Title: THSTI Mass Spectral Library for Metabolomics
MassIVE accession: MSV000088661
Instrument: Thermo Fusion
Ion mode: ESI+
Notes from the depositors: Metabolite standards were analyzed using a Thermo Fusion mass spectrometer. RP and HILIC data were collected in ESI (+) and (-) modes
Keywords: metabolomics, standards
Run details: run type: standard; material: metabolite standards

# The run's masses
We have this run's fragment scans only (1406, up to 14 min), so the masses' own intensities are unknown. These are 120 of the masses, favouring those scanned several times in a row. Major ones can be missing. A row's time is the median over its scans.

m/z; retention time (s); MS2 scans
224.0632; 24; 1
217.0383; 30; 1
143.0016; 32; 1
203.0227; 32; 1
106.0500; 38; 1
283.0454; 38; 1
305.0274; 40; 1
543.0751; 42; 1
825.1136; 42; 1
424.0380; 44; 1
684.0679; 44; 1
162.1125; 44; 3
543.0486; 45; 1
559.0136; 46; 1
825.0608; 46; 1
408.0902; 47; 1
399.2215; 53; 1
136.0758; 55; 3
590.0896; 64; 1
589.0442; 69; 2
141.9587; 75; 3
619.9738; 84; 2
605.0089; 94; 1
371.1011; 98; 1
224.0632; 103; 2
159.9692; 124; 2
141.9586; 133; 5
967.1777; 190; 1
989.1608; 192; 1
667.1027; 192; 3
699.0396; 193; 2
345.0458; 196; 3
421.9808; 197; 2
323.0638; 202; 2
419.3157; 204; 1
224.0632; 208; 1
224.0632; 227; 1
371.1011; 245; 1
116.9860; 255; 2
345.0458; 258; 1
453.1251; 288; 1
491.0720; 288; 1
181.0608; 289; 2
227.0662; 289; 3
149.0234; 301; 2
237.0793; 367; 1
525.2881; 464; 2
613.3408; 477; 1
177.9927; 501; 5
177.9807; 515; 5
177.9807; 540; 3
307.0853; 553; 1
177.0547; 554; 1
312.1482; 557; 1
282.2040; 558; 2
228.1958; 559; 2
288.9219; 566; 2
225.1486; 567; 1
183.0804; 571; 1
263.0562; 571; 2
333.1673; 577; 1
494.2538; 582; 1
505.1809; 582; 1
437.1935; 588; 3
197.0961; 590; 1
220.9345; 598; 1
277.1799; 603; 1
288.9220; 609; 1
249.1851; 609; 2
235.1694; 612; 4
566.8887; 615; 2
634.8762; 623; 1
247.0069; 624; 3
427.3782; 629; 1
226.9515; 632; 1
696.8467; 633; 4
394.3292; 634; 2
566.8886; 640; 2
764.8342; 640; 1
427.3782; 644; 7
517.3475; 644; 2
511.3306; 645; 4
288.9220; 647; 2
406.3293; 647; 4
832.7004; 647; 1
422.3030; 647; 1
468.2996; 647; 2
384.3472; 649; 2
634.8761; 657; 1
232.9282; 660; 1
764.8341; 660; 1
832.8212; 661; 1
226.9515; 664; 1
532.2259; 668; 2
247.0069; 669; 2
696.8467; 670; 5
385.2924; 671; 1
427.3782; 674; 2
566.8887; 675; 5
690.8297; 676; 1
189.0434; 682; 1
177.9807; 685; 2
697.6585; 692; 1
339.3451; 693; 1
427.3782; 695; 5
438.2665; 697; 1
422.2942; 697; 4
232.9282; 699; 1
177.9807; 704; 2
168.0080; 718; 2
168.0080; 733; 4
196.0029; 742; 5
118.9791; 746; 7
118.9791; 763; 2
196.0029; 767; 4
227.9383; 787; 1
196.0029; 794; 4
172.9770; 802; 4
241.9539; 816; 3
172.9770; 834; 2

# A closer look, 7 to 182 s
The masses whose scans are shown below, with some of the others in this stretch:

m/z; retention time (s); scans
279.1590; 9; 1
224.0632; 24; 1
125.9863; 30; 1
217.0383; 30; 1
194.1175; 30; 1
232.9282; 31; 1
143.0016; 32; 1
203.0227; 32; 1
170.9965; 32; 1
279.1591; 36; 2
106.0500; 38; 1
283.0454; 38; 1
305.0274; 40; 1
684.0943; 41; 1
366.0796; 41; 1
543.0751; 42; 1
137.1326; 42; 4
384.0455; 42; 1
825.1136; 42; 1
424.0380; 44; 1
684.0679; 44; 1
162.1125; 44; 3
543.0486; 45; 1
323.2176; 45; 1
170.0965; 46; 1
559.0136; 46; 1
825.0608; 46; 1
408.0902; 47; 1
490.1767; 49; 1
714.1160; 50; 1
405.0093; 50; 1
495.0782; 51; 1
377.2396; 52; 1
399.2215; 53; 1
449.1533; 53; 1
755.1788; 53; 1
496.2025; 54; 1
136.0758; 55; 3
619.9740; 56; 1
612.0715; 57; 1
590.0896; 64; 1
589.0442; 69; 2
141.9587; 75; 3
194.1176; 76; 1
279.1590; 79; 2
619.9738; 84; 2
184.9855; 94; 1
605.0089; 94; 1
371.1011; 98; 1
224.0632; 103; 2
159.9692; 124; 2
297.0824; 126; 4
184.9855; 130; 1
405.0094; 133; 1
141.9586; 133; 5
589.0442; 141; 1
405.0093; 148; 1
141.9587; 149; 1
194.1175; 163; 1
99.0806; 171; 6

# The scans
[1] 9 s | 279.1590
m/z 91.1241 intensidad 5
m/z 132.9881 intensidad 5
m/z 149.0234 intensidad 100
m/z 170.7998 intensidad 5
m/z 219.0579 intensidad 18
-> Likely formula C16H22O4 ([M+H]+, ion C16H23O4+). (p = 0.79). Likely class: Benzene and substituted derivatives.
Peaks:
149.0234 = C8H5O3+

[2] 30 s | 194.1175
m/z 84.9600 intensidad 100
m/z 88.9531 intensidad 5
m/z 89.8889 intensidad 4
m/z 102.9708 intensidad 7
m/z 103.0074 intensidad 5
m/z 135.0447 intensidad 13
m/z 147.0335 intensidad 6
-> Ion formula probably C11H16NO2+. Much of the strong signal is not assigned to this ion.

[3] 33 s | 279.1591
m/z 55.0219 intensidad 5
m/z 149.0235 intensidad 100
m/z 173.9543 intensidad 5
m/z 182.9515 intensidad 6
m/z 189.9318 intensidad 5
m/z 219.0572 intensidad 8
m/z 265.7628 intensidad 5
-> Likely formula C16H22O4 ([M+H]+, ion C16H23O4+). (p = 0.96). Likely class: Benzene and substituted derivatives.
Peaks:
149.0235 = C8H5O3+

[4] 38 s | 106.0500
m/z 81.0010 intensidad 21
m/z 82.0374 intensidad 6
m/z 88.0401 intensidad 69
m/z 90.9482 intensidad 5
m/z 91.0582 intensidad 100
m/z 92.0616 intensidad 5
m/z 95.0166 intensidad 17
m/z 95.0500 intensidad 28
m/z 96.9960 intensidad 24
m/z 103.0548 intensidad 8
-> Ion formula C3H8NO3+; adduct and structure open. Much of the strong signal is not assigned to this ion.

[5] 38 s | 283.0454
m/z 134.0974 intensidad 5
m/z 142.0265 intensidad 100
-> The ion at 142.0265 would be the monomer if this is a proton-bound dimer. Tentative formulas, best first: C12H11O8+ 0.51. The first would be C12H10O8 as [M+H]+. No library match.

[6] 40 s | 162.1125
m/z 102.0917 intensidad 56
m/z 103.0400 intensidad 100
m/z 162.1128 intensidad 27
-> Ion formula C7H16NO3+; adduct and structure open. (p = 1.00).
Peaks:
162.1128 = C7H16NO3+ (precursor)
103.0400 = C4H7O3+ (loss of C3H9N)
102.0917 = C5H12NO+ (loss of C2H4O2)

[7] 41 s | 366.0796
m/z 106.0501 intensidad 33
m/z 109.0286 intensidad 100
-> By mass alone: 109.0286 C6H5O2+, 106.0501 C3H8NO3+. Tentative formulas, best first: C14H17NNaO9+ 0.46; C20H16NO4S+ 0.39; C9H21NO12P+ 0.14. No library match.

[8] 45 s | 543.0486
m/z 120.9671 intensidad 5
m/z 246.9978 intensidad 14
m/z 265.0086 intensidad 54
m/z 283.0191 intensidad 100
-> Ion formula C12H26NaO18P2+; adduct and structure open. (p = 0.98).
Peaks:
283.0191 = C6H13NaO9P+
265.0086 = C6H11NaO8P+

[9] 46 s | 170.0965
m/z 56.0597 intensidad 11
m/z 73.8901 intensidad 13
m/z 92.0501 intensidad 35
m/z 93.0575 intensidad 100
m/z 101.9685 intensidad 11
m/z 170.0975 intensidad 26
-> Ion formula C12H12N+; adduct and structure open. (p = 1.00).
Peaks:
170.0975 = C12H12N+ (precursor)
93.0575 = C6H7N+•
92.0501 = C6H6N+ (loss of C6H6)

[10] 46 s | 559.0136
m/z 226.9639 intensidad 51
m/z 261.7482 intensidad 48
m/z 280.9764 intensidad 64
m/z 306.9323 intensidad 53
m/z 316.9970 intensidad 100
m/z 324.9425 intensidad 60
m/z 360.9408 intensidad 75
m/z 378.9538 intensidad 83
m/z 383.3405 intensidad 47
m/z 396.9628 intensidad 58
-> Reads as inorganic or metal-containing ion. (p = 0.65)

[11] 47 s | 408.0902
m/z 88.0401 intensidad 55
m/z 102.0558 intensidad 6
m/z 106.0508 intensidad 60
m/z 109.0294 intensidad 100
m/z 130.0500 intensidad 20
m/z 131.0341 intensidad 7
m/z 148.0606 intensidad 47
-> By mass alone: 131.0341 C5H7O4+, 130.0500 C5H8NO3+. No formula scored well. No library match.

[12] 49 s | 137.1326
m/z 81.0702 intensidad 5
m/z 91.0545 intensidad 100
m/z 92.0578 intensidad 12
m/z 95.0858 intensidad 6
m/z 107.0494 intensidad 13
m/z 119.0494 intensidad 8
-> Ion formula C10H17+; adduct and structure open. Much of the strong signal is not assigned to this ion.

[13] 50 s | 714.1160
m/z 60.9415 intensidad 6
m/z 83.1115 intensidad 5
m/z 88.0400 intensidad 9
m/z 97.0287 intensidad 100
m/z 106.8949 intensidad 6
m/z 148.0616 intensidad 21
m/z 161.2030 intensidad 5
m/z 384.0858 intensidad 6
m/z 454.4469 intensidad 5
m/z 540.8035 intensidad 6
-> By mass alone: 97.0287 C5H5O2+, 88.0400 C3H6NO2+. No formula scored well. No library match.

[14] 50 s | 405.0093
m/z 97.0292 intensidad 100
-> [M+H]+ of C9H14N2O12P2; best candidate, uncertain: Uridine 5'-diphosphate, O=c1ccn(C2OC(COP(=O)(O)OP(=O)(O)O)C(O)C2O)c(=O)[nH]1. (p = 0.65).
Peaks:
97.0292 = C5H5O2+
Ranked candidates for C9H14N2O12P2 [M+H]+:
65% Uridine 5'-diphosphate, O=c1ccn(C2OC(COP(=O)(O)OP(=O)(O)O)C(O)C2O)c(=O)[nH]1
11% O=c1ccn(C2OC(COP(=O)(O)O)C(OP(=O)(O)O)C2O)c(=O)[nH]1
5% O=c1cc(P(=O)(O)O)n(C2OC(COP(=O)(O)O)C(O)C2O)c(=O)[nH]1
19% none of these

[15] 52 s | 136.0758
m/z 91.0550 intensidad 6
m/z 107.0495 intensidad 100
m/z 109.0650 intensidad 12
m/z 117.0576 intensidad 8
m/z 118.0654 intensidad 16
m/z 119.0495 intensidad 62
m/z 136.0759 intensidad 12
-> Ion formula C8H10NO+; adduct and structure open. This scan alone may not settle the call. (p = 0.98).
Peaks:
136.0759 = C8H10NO+ (precursor)
119.0495 = C8H7O+ (loss of NH3)
118.0654 = C8H8N+ (loss of H2O)
109.0650 = C7H9O+ (loss of HCN)
107.0495 = C7H7O+ (loss of CH3N)
91.0550 = C7H7+ (loss of CH3NO)

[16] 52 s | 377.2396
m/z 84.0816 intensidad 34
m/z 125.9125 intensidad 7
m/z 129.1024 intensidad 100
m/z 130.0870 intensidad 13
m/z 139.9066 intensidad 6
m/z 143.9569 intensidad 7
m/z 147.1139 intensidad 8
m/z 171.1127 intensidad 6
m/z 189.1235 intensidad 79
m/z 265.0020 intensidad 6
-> Ion formula probably C16H33N4O6+. (p = 0.70).
Peaks:
189.1235 = C8H17N2O3+
171.1127 = C8H15N2O2+
147.1139 = C6H15N2O2+
130.0870 = C6H12NO2+
129.1024 = C6H13N2O+
84.0816 = C5H10N+

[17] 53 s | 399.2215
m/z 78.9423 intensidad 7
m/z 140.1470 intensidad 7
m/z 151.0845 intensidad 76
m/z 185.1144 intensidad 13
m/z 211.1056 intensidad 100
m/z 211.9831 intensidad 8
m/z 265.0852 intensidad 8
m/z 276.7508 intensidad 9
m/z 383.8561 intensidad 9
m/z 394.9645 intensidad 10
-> Ion formula probably C16H32N4NaO6+. (p = 0.51).
Peaks:
211.1056 = C8H16N2NaO3+
185.1144 = C8H18NaO3+
151.0845 = C6H12N2NaO+

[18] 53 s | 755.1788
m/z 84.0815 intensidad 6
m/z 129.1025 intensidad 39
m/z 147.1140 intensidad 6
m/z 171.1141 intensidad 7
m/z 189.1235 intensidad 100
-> By mass alone: 129.1025 C6H13N2O+, 84.0815 C5H10N+. No formula scored well. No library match.

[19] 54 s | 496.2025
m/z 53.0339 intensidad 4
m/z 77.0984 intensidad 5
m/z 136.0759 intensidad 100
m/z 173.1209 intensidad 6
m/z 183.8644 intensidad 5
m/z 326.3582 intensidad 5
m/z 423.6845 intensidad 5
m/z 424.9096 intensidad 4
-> By mass alone: 136.0759 C8H10NO+. Often a marker: 136.0759 (tyrosine immonium); isomers are possible. Tentative formulas, best first: C20H34NO13+ 0.53. The first would be C20H30O13 as [M+NH4]+. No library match.

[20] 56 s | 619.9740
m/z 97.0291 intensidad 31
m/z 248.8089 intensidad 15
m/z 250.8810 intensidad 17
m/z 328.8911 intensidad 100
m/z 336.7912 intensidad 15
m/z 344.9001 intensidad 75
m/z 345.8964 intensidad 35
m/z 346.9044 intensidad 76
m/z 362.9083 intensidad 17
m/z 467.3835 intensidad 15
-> Reads as inorganic or metal-containing ion. (p = 0.65)

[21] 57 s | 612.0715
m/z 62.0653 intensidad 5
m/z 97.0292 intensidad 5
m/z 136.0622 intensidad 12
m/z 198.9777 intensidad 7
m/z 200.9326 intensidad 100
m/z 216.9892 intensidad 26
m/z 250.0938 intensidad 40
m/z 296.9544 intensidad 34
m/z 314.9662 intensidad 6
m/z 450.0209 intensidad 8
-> Ion formula probably C16H25N5NaO15P2+. (p = 0.77).
Peaks:
136.0622 = C5H6N5+
97.0292 = C5H5O2+

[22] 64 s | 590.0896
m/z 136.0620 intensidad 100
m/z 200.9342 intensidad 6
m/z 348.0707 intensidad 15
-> Likely Adp-glucose, Nc1ncnc2c1ncn2C1OC(COP(=O)(O)OP(=O)(O)OC2OC(CO)C(O)C(O)C2O)C(O)C1O or a close isomer (C16H25N5O15P2, [M+H]+). (p = 0.89).
Peaks:
136.0620 = C5H6N5+
Ranked candidates for C16H25N5O15P2 [M+H]+:
49% Adp-glucose, Nc1ncnc2c1ncn2C1OC(COP(=O)(O)OP(=O)(O)OC2OC(CO)C(O)C(O)C2O)C(O)C1O
4% Nc1ncnc2c1ncn2C1OC(COP(=O)(O)OP(=O)(O)OCC2OC(O)C(O)C(O)C2O)C(O)C1O
3% Nc1ncnc2c1ncn2C1OC(COP(=O)(OC(CO)C(O)C(O)C(O)C=O)OP(=O)(O)O)C(O)C1O
44% none of these

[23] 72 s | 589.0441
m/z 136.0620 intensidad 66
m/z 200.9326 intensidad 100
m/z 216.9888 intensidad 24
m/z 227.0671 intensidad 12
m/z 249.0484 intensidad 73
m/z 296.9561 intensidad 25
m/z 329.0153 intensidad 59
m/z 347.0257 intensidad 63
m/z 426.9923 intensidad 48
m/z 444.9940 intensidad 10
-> [M+Na]+ of C15H24N2O17P2; a weak lead is Uridine diphosphate glucose, O=c1nc(O)ccn1C1OC(COP(=O)(O)OP(=O)(O)OC2OC(CO)C(O)C(O)C2O)C(O)C1O or something close to it. (p = 0.58). Likely class: Pyrimidine nucleotides.
Peaks:
426.9923 = C9H14N2NaO12P2+
227.0671 = C9H11N2O5+

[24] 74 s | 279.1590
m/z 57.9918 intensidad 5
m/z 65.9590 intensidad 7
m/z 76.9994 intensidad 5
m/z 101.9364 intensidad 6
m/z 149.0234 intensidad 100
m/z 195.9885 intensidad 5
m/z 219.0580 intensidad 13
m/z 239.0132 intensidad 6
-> Likely formula C16H22O4 ([M+H]+, ion C16H23O4+). (p = 0.92). Likely class: Benzene and substituted derivatives.
Peaks:
149.0234 = C8H5O3+

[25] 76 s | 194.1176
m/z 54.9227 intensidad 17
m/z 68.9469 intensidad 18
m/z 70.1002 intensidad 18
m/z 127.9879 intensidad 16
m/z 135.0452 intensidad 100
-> Ion formula C11H16NO2+; adduct and structure open. (p = 0.98).
Peaks:
135.0452 = C8H7O2+ (loss of C3H9N)

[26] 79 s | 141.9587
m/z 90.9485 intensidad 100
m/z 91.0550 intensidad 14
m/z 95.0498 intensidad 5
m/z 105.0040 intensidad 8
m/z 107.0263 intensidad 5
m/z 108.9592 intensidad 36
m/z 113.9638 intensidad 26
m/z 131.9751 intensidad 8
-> Reads as inorganic or metal-containing ion. (p = 0.80)

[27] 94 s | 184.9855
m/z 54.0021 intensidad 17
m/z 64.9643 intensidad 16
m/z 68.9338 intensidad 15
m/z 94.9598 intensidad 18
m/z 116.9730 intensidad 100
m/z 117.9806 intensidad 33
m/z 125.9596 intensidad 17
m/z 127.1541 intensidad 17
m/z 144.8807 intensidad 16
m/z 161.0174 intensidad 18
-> Reads as inorganic or metal-containing ion. (p = 0.65)

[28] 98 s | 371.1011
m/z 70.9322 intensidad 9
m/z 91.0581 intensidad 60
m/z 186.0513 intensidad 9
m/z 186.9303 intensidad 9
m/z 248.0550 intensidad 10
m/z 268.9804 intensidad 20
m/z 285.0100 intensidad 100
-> Reads as siloxane background ion. (p = 0.95)

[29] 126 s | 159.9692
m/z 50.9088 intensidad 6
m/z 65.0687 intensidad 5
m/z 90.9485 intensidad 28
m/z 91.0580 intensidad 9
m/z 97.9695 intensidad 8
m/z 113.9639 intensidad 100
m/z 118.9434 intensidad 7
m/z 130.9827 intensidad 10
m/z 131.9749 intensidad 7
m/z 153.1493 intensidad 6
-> Reads as inorganic or metal-containing ion. (p = 0.80)

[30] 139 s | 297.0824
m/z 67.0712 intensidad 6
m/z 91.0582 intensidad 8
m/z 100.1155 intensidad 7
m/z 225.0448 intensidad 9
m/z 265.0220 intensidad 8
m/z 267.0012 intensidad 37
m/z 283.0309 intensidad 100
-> Reads as iron adduct ion (FeC10H25O4S+). (p = 0.68)

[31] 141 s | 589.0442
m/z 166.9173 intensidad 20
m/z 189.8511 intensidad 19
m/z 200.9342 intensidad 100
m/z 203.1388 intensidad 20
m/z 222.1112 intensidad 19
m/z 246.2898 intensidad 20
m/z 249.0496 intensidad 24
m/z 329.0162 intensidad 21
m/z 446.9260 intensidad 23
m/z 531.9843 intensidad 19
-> Likely formula C15H24N2O17P2 ([M+Na]+, ion C15H24N2NaO17P2+).

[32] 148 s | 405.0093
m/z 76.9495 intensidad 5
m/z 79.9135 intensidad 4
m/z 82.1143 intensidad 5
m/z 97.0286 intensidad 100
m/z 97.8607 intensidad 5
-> [M+H]+ of C9H14N2O12P2; best candidate, uncertain: Uridine 5'-diphosphate, O=c1ccn(C2OC(COP(=O)(O)OP(=O)(O)O)C(O)C2O)c(=O)[nH]1. (p = 0.66). Likely class: Pyrimidine nucleotides.
Peaks:
97.0286 = C5H5O2+
Ranked candidates for C9H14N2O12P2 [M+H]+:
66% Uridine 5'-diphosphate, O=c1ccn(C2OC(COP(=O)(O)OP(=O)(O)O)C(O)C2O)c(=O)[nH]1
12% O=c1ccn(C2OC(COP(=O)(O)O)C(OP(=O)(O)O)C2O)c(=O)[nH]1
5% O=c1cc(P(=O)(O)O)n(C2OC(COP(=O)(O)O)C(O)C2O)c(=O)[nH]1
17% none of these

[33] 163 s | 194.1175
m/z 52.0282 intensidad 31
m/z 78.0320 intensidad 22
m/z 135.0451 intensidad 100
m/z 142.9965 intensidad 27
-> Ion formula C11H16NO2+; adduct and structure open. (p = 0.98).
Peaks:
135.0451 = C8H7O2+ (loss of C3H9N)

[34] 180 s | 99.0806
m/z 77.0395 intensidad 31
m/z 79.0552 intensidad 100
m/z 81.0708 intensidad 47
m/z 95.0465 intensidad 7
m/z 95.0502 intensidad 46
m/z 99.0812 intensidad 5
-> Likely formula C6H10O ([M+H]+, ion C6H11O+).

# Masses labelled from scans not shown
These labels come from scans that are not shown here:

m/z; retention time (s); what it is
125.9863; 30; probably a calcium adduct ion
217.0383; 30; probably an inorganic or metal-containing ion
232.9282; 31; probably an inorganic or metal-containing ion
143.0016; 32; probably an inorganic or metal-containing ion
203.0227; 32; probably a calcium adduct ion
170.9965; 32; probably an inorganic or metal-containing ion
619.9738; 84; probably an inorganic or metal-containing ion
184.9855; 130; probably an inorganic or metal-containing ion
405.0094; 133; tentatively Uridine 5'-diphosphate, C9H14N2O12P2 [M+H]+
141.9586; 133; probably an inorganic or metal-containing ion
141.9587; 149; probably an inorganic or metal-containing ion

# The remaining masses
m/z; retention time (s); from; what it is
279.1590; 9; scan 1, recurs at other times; probably C16H22O4 [M+H]+ (perhaps background, or a peak's tail)
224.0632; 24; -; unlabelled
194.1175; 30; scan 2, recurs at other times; tentatively C11H16NO2+ (the spectrum may be mixed) (perhaps background, or a peak's tail)
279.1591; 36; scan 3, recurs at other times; probably C16H22O4 [M+H]+ (perhaps background, or a peak's tail)
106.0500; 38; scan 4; probably C3H8NO3+ (the spectrum may be mixed)
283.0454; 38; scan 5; unlabelled
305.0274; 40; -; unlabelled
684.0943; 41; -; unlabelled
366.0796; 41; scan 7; unlabelled
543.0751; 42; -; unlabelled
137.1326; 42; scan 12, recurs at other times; probably C10H17+ (the spectrum may be mixed) (perhaps background, or a peak's tail)
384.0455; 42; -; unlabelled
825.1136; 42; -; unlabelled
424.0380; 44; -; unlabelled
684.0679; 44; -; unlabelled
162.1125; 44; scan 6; C7H16NO3+
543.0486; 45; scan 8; C12H26NaO18P2+
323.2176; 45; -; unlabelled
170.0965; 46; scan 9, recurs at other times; C12H12N+ (perhaps background, or a peak's tail)
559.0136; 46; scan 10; probably an inorganic or metal-containing ion
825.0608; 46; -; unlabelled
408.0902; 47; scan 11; unlabelled
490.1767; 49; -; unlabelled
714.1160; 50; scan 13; unlabelled
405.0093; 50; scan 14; tentatively Uridine 5'-diphosphate, C9H14N2O12P2 [M+H]+
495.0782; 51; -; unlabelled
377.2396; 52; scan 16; tentatively C16H33N4O6+
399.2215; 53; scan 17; tentatively C16H32N4NaO6+
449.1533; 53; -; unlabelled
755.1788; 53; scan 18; unlabelled
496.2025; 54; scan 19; unlabelled
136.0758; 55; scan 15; probably C8H10NO+
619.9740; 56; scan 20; probably an inorganic or metal-containing ion
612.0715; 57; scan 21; tentatively C16H25N5NaO15P2+
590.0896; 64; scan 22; likely Adp-glucose or an isomer, C16H25N5O15P2 [M+H]+
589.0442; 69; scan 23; tentatively Uridine diphosphate glucose or an isomer, C15H24N2O17P2 [M+Na]+
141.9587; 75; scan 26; probably an inorganic or metal-containing ion
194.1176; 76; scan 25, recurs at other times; C11H16NO2+ (perhaps background, or a peak's tail)
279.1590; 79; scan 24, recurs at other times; probably C16H22O4 [M+H]+ (perhaps background, or a peak's tail)
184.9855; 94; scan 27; probably an inorganic or metal-containing ion
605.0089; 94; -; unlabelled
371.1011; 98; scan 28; probably a siloxane background ion
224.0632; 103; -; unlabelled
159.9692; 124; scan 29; probably an inorganic or metal-containing ion
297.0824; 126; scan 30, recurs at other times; probably an iron adduct ion (perhaps background, or a peak's tail)
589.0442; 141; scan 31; probably C15H24N2O17P2 [M+Na]+
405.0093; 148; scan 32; tentatively Uridine 5'-diphosphate, C9H14N2O12P2 [M+H]+
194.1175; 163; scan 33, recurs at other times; C11H16NO2+ (perhaps background, or a peak's tail)
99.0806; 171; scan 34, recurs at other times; probably C6H10O [M+H]+ (perhaps background, or a peak's tail)